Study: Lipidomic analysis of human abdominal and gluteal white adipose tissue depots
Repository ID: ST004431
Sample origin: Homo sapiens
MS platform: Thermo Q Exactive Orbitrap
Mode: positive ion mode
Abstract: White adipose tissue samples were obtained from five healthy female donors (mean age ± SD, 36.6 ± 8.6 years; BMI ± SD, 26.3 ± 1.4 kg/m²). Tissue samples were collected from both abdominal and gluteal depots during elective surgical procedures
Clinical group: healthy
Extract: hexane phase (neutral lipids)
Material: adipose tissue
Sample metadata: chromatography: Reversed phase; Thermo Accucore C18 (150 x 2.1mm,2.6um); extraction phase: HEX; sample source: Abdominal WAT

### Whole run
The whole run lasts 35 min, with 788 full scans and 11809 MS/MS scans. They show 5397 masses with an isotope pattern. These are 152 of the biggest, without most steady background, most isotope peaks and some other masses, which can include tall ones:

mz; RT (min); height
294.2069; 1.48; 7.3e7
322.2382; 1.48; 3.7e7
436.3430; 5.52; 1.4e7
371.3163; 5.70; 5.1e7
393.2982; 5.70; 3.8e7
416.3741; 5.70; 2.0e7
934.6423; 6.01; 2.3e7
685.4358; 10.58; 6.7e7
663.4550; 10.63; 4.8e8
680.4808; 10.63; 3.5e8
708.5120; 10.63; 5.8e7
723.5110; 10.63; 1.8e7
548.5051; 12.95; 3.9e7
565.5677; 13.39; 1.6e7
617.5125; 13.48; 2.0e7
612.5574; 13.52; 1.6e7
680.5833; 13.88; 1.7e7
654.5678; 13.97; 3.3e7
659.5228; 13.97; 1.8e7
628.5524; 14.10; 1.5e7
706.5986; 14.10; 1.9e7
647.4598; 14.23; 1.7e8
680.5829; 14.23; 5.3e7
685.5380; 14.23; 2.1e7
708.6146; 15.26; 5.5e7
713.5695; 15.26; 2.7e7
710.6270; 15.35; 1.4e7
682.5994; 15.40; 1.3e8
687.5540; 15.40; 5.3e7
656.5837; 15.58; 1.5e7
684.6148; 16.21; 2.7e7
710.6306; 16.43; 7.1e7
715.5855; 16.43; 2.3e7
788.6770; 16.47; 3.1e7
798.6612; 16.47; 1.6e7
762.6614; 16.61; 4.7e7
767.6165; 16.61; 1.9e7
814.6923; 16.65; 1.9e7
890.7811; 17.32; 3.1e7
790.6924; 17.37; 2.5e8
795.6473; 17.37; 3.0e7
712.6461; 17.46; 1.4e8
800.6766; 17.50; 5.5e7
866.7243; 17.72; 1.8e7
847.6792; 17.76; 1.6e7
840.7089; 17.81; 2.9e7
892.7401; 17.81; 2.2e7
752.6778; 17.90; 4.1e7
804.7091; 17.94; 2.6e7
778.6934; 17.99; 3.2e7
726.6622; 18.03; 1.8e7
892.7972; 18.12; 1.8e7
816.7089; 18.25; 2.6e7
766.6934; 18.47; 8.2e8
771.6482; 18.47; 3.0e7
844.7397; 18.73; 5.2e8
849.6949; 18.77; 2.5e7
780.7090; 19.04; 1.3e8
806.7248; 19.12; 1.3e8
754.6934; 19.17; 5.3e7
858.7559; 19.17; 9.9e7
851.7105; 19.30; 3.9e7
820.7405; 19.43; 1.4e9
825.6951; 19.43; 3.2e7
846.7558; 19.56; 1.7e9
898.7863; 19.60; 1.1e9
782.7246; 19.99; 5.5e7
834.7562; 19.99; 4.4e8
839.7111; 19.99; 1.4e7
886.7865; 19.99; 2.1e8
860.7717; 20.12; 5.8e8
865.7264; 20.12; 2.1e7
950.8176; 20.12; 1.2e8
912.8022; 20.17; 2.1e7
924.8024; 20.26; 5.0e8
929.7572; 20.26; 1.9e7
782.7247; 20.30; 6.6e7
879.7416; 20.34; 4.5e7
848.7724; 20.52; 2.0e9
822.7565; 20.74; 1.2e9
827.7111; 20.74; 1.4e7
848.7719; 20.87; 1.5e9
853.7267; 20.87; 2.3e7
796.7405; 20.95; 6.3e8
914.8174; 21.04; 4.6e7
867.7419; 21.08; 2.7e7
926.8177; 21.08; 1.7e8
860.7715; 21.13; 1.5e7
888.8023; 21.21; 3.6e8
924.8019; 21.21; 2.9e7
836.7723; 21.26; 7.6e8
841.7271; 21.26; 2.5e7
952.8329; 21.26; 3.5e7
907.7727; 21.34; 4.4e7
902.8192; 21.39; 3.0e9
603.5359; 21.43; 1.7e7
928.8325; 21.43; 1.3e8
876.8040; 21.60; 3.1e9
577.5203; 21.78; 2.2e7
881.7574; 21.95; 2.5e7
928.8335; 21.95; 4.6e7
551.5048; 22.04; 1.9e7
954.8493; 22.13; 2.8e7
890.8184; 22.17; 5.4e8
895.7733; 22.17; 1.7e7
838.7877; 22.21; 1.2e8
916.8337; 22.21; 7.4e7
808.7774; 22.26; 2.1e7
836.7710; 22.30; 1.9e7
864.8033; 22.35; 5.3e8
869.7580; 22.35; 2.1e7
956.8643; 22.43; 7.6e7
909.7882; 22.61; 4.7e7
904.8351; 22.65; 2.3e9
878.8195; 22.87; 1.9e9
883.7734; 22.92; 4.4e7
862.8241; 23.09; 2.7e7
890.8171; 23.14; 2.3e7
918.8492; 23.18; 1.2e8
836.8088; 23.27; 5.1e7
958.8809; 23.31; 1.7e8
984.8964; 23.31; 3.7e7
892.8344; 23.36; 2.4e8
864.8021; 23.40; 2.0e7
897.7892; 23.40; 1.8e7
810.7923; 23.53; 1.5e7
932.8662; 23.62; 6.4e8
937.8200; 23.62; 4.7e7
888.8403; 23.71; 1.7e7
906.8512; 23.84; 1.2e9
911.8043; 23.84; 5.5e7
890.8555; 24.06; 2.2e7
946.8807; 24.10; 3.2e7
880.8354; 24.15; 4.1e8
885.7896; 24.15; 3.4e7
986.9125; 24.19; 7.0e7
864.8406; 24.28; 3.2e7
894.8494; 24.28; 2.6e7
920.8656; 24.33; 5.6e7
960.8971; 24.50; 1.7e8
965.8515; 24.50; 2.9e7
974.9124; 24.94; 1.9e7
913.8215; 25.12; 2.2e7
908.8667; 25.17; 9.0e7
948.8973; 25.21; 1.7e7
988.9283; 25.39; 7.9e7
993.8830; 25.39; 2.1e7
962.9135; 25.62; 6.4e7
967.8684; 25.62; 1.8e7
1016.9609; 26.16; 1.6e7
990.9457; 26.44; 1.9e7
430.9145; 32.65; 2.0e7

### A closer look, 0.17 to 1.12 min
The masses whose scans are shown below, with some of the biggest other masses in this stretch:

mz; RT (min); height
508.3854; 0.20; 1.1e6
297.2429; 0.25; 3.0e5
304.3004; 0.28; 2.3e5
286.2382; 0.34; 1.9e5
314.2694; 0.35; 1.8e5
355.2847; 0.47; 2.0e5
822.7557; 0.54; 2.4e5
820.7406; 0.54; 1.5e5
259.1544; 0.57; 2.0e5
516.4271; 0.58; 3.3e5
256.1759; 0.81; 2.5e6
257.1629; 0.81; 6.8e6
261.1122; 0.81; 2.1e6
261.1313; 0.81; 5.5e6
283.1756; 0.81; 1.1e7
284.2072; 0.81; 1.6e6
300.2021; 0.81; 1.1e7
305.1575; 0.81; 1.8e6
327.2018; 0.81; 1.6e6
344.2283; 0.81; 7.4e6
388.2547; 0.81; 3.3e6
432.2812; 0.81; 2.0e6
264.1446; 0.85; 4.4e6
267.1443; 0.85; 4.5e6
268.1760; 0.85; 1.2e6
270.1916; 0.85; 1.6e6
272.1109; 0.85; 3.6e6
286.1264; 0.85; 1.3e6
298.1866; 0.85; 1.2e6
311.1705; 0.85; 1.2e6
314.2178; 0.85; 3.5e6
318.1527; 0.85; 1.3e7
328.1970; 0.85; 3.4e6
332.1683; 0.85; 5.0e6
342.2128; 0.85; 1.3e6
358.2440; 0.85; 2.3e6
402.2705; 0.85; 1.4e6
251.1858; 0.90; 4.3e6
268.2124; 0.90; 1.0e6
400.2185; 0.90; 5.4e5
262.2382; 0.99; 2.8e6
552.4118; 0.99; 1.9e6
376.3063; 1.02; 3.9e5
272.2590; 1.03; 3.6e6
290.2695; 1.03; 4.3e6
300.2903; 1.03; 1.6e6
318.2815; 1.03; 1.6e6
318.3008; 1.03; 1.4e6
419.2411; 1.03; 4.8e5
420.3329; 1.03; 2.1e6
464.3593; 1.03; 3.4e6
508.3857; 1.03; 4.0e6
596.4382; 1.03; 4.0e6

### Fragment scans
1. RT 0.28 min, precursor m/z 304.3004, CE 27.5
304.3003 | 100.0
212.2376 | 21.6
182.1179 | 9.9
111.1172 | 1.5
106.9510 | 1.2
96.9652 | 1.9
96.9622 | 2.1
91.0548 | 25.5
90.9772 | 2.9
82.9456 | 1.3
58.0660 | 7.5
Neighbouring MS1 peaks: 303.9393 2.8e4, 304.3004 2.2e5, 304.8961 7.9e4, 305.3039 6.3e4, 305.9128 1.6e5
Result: [M]+ of C21H38N: Benzododecinium, CCCCCCCCCCCC[N+](C)(C)Cc1ccccc1, or an isomer much like it. (p = 0.98)

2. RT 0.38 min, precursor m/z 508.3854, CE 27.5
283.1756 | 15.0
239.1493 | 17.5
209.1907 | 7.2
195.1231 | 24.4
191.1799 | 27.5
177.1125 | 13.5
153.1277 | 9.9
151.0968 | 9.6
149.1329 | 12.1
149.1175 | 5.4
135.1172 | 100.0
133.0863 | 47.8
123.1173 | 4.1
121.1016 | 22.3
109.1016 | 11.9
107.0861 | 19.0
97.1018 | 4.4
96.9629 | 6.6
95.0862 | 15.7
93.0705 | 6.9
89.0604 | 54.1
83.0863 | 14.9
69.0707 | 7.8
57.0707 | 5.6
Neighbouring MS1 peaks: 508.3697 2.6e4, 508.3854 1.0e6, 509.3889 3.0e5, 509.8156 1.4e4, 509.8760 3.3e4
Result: Assigned product ions: 191.1799 C14H23+, 133.0863 C6H13O3+, 89.0604 C4H9O2+. Ion C26H54NO8+, likely [M+NH4]+ of C26H50O8; structure open. (p = 0.78)

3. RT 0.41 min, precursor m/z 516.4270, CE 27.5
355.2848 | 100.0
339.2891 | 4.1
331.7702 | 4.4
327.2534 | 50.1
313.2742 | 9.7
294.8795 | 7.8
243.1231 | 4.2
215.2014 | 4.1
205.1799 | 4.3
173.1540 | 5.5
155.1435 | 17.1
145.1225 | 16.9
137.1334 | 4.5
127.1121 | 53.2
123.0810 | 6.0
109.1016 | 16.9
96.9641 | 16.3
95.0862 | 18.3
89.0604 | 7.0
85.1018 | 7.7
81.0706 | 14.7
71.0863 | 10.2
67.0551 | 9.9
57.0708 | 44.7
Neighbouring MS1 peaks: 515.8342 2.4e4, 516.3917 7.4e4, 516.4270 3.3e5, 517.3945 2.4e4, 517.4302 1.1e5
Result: Assigned ions: 355.2848 C21H39O4+, 127.1121 C8H15O+, 95.0862 C7H11+, 57.0708 C4H9+. Ion C29H58NO6+, likely [M+NH4]+ of C29H54O6; structure open. (p = 0.97)

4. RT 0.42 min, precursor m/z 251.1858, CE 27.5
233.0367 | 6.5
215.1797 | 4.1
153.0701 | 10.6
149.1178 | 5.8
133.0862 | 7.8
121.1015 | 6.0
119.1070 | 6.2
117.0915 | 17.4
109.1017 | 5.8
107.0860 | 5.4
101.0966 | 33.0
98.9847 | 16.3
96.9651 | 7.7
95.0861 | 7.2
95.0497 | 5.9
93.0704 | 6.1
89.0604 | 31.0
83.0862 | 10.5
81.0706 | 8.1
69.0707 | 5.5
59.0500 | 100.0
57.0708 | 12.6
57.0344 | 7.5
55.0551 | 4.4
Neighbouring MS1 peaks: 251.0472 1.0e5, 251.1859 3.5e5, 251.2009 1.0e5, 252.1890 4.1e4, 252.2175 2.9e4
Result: Ion C12H27O5+, likely [M+H]+ of C12H26O5; structure open. (p = 0.98)

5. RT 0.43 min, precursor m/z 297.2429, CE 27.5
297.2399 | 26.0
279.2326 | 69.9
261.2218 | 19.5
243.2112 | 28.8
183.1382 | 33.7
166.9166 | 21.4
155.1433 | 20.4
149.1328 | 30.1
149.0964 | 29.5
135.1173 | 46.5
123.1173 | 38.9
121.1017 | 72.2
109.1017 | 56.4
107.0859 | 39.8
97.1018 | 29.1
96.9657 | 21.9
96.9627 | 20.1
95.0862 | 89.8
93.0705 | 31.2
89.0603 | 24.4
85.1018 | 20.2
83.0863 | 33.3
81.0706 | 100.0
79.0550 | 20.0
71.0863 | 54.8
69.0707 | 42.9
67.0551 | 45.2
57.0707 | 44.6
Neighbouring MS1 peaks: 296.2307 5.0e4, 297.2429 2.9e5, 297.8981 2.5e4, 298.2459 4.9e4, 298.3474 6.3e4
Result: Composition C18H33O3+; not identified further. (p = 1.00)

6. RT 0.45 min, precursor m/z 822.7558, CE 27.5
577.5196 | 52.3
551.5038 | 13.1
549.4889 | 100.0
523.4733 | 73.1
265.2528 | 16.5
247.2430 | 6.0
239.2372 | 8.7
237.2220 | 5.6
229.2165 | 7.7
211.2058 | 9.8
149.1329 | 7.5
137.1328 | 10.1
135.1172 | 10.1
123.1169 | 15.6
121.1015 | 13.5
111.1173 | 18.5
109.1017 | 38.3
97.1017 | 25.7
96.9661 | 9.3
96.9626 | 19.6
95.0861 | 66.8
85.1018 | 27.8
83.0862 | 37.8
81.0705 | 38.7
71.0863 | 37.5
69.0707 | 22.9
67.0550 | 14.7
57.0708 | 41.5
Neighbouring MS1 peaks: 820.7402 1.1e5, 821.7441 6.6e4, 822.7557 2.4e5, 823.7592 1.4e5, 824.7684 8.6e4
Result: triacylglycerol; TG 48:1; C51H96O6; [M+NH4]+. Sum composition; the individual chains are not resolved.

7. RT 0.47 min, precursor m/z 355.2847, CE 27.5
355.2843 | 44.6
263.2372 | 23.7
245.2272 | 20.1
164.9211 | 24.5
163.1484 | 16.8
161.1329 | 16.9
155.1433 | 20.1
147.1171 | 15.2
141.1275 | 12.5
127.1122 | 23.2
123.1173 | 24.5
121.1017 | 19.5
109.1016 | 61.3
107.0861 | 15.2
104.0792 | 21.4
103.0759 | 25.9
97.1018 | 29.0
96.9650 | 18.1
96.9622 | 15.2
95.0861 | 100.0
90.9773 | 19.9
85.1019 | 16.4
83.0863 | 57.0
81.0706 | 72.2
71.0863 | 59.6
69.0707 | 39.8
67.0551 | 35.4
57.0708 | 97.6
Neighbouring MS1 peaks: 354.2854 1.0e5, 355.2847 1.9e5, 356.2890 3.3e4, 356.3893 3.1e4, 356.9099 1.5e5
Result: Composition C21H39O4+; not identified further. (p = 1.00)

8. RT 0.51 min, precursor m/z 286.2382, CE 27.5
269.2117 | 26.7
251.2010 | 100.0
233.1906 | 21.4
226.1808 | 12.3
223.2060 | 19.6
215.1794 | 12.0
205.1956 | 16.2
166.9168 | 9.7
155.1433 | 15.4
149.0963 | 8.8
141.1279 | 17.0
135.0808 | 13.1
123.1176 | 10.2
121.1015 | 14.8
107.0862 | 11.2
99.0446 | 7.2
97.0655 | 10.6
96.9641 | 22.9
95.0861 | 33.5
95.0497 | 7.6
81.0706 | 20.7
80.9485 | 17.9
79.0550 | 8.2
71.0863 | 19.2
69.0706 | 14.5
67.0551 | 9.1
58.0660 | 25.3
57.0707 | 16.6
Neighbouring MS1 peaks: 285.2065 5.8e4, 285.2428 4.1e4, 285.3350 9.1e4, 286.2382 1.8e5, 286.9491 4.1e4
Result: Fragment formulas: 269.2117 C16H29O3+, 251.2010 C16H27O2+, 233.1906 C16H25O+, 95.0861 C7H11+. Composition C16H32NO3+; not identified further. (p = 0.97)

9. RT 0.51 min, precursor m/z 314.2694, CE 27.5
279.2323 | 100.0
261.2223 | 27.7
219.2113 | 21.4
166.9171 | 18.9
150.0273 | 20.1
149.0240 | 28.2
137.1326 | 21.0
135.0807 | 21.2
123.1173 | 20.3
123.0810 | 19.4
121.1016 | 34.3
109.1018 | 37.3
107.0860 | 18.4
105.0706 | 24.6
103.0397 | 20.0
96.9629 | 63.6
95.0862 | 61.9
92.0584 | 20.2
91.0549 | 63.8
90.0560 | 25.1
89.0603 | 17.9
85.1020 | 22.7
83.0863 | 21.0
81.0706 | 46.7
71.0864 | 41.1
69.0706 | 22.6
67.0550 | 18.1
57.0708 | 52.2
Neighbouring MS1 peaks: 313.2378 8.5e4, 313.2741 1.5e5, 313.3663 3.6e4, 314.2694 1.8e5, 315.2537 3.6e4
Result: Composition C18H36NO3+; not identified further. (p = 0.99)

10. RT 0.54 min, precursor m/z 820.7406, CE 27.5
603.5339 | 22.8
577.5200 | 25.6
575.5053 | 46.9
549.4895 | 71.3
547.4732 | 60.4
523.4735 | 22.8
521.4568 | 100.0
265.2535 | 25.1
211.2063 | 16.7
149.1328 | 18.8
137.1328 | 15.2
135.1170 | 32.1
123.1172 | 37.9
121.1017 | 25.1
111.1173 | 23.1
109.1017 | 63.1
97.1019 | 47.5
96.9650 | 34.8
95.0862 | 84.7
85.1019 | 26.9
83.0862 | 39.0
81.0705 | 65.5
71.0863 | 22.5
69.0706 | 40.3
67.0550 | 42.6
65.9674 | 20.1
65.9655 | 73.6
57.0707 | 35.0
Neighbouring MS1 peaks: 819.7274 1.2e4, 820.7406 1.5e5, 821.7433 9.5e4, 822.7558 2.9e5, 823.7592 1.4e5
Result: Assigned ions: 549.4895 C35H65O4+, 109.1017 C8H13+, 95.0862 C7H11+, 81.0705 C6H9+. Lipid: TG 48:2 (C51H94O6, [M+NH4]+). Sum composition; the individual chains are not resolved.

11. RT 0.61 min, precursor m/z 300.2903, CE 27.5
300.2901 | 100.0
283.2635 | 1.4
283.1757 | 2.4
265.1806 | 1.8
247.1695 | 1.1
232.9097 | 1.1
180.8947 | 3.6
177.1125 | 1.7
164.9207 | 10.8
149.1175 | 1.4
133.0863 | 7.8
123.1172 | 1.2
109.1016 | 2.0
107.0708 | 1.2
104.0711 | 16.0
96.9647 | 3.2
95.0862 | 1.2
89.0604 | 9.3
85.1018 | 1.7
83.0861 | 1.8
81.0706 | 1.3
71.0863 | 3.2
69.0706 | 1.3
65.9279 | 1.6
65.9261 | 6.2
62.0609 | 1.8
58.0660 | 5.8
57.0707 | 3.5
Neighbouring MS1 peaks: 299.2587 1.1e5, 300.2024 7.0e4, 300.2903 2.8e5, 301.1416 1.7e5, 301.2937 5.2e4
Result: Composition C18H38NO2+; not identified further. (p = 0.99)

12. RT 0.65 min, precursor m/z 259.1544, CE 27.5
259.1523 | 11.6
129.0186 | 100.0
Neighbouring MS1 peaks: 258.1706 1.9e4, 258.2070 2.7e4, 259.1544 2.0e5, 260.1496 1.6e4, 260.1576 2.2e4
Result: Ion C13H23O5+, likely [M+H]+ of C13H22O5; structure open. (p = 0.97). Class: Keto acids and derivatives.
Chance of each structure for C13H22O5 [M+H]+:
bis(2-methylpropyl) 3-oxopentanedioate, CC(C)COC(=O)CC(=O)CC(=O)OCC(C)C: 0.07
dibutyl 3-oxopentanedioate, CCCCOC(=O)CC(=O)CC(=O)OCCCC: 0.07
dibutyl 2-acetylpropanedioate, CCCCOC(=O)C(C(C)=O)C(=O)OCCCC: 0.06
bis(2-methylpropyl) 2-acetylpropanedioate, CC(=O)C(C(=O)OCC(C)C)C(=O)OCC(C)C: 0.05
not listed: 0.75

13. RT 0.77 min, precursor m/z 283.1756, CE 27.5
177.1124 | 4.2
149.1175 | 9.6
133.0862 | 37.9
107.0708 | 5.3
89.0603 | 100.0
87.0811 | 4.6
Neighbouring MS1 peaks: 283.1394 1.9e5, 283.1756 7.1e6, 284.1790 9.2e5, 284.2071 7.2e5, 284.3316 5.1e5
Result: Peaks explained: 133.0862 C6H13O3+, 89.0603 C4H9O2+. [M+H]+ of Hexaethylene glycol (C12H26O7); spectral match. C(COCCO)OCCOCCOCCOCCO Regioisomers cannot be ruled out by MS2.

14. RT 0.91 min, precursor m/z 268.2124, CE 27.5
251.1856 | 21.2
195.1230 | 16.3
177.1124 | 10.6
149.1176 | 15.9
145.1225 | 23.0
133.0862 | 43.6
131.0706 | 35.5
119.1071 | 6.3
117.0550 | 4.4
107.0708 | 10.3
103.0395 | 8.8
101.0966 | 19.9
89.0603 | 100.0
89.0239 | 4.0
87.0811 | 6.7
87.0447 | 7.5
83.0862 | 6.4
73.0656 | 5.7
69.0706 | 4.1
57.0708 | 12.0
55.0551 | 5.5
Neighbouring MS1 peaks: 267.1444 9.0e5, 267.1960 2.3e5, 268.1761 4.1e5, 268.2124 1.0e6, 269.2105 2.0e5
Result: This mass peaks at the same time as that of scan 4, and together they fit one molecule, C12H26O5, as [M+H]+ there and [M+NH4]+ here. Likely Tetraethyleneglycol monobutyl ether, CCCCOCCOCCOCCOCCO (C12H26O5, [M+NH4]+). (p = 0.87).
Chance of each structure for C12H26O5 [M+NH4]+:
Tetraethyleneglycol monobutyl ether, CCCCOCCOCCOCCOCCO: 0.87
not listed: 0.13

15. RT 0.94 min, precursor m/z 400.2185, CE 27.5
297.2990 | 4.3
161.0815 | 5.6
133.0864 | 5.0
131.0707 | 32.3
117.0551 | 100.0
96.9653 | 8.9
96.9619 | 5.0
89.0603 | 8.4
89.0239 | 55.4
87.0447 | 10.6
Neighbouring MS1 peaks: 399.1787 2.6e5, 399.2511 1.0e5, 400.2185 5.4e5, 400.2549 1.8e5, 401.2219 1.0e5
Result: Ion C16H34NO10+, likely [M+NH4]+ of C16H30O10; structure open. (p = 0.96).
Chance of each structure for C16H30O10 [M+NH4]+:
CCOC(=O)OCCOCCOCCOCCOCCOC(=O)OCC (in silico): 0.09
COC(=O)COCCOCCOCCOCCOCCOCC(=O)OC: 0.08
not listed: 0.83

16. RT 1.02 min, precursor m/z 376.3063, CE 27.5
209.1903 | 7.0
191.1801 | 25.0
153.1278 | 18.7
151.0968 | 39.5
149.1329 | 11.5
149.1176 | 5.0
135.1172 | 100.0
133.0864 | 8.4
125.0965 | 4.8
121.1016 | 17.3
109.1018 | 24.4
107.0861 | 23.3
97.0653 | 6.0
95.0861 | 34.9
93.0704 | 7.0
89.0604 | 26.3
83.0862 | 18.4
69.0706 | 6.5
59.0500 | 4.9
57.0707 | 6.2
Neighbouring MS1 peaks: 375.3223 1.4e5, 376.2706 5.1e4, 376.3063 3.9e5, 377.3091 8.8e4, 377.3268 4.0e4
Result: Ion C20H42NO5+, likely [M+NH4]+ of C20H38O5; structure open. (p = 0.88)

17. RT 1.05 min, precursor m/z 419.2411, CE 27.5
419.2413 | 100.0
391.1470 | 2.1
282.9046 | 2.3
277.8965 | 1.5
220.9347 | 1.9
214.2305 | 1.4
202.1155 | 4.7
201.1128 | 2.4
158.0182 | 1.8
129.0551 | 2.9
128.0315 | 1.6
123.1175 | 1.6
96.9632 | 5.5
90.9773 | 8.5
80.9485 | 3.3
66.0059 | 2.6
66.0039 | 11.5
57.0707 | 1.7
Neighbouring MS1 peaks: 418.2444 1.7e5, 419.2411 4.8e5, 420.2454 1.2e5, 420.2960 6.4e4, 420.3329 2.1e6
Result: Composition C22H36NaO6+; not identified further. This ion alone may not settle the call.

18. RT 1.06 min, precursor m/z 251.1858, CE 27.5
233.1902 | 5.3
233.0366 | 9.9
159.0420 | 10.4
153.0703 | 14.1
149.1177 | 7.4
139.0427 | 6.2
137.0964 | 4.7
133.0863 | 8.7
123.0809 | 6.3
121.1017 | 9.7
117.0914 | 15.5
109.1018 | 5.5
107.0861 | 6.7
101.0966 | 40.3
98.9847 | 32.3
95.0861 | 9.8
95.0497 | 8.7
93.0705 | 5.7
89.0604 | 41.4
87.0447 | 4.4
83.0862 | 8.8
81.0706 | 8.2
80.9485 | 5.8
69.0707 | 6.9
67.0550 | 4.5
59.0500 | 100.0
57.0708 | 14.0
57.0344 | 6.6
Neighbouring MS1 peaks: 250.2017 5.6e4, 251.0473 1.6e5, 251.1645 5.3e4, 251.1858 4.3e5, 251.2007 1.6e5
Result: Appears at about the same time as scan 14, and the two masses fit one molecule, C12H26O5, as [M+NH4]+ there and [M+H]+ here. The ion is then C12H27O5+.

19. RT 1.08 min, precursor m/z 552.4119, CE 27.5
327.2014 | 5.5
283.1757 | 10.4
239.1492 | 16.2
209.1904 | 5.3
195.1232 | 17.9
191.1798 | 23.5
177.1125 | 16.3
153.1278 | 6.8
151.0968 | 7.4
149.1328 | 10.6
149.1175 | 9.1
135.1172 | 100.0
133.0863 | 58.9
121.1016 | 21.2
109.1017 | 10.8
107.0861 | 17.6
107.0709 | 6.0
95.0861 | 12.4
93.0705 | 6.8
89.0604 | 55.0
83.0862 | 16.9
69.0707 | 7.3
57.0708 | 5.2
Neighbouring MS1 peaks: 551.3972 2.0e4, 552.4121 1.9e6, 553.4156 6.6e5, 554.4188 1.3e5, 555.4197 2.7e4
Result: Fragments: 133.0863 C6H13O3+, 89.0604 C4H9O2+. Tentative composition C28H58NO9+. (p = 0.64)

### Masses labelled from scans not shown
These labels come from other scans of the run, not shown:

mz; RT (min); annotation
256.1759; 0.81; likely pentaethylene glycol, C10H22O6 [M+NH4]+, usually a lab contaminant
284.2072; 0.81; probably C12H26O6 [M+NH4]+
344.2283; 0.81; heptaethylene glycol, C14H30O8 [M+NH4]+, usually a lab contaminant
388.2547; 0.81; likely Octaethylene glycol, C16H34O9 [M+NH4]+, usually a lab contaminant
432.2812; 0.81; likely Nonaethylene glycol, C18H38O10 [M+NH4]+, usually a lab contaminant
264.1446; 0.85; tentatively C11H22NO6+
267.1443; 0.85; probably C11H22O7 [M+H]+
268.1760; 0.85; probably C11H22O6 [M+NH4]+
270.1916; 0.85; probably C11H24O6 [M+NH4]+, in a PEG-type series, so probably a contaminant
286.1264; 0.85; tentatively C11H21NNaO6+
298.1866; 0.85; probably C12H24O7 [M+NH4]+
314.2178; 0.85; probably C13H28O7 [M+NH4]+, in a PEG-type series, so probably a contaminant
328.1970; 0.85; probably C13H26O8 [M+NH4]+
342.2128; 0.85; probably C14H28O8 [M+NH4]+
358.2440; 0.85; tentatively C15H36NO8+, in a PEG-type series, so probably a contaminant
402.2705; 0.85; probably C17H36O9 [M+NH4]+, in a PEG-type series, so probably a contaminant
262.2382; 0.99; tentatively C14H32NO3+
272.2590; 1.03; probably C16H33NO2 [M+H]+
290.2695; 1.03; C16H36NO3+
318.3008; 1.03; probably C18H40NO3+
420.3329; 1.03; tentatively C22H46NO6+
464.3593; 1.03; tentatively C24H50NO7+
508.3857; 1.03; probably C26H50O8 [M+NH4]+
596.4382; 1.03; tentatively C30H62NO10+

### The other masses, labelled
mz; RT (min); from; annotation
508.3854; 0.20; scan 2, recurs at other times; probably C26H50O8 [M+NH4]+ (perhaps background, or a peak's tail)
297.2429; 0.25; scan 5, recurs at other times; C18H33O3+ (perhaps background, or a peak's tail)
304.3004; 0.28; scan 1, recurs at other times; Benzododecinium or an isomer, C21H38N [M]+, usually a lab contaminant (perhaps background, or a peak's tail)
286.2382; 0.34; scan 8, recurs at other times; C16H32NO3+ (perhaps background, or a peak's tail)
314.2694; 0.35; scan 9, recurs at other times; C18H36NO3+ (perhaps background, or a peak's tail)
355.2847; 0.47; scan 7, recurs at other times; C21H39O4+ (perhaps background, or a peak's tail)
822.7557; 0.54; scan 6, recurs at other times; TG 48:1, C51H96O6 [M+NH4]+ (perhaps background, or a peak's tail)
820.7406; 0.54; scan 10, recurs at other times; TG 48:2, C51H94O6 [M+NH4]+ (perhaps background, or a peak's tail)
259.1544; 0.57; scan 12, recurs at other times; probably C13H22O5 [M+H]+ (perhaps background, or a peak's tail)
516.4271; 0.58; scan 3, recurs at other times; probably C29H54O6 [M+NH4]+ (perhaps background, or a peak's tail)
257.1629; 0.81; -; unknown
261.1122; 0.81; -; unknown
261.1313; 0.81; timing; probably [M+Na]+ of the molecule that gives 256.1759 (likely pentaethylene glycol), usually a lab contaminant
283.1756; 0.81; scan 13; putatively Hexaethylene glycol, C12H26O7 [M+H]+, usually a lab contaminant
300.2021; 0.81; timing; probably [M+NH4]+ of the molecule that gives 283.1756 (putatively Hexaethylene glycol), usually a lab contaminant
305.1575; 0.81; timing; probably [M+Na]+ of the molecule that gives 283.1756 (putatively Hexaethylene glycol), usually a lab contaminant
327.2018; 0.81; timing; probably [M+H]+ of the molecule that gives 344.2283 (heptaethylene glycol), usually a lab contaminant
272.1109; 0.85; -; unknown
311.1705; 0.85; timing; probably [M+H]+ of the molecule that gives 328.1970 (C13H26O8)
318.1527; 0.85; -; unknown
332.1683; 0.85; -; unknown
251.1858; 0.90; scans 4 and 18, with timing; probably [M+H]+ of the molecule that gives 268.2124 (likely Tetraethyleneglycol monobutyl ether), usually a lab contaminant
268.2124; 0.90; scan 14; likely Tetraethyleneglycol monobutyl ether, C12H26O5 [M+NH4]+, usually a lab contaminant
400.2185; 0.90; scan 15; probably C16H30O10 [M+NH4]+
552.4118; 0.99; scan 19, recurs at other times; tentatively C28H58NO9+ (perhaps background, or a peak's tail)
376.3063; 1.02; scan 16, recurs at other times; probably C20H38O5 [M+NH4]+ (perhaps background, or a peak's tail)
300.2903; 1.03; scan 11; C18H38NO2+
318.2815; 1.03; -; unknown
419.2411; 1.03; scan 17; probably C22H36NaO6+

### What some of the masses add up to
- At 0.81 min, 3 masses probably come from one molecule, putatively Hexaethylene glycol (C12H26O7), usually a lab contaminant: 283.1756 [M+H]+, 305.1575 [M+Na]+ and 300.2021 [M+NH4]+.
- At 0.81 min, 2 masses probably come from one molecule, heptaethylene glycol (C14H30O8), usually a lab contaminant: 344.2283 [M+NH4]+ and 327.2018 [M+H]+.
- At 0.81 min, 2 masses probably come from one molecule, likely pentaethylene glycol (C10H22O6), usually a lab contaminant: 256.1759 [M+NH4]+ and 261.1313 [M+Na]+.
- At 0.85 min, 2 masses probably come from one molecule, C13H26O8: 328.1970 [M+NH4]+ and 311.1705 [M+H]+.
- At 0.90 min, 2 masses probably come from one molecule, likely Tetraethyleneglycol monobutyl ether (C12H26O5), usually a lab contaminant: 268.2124 [M+NH4]+ and 251.1858 [M+H]+.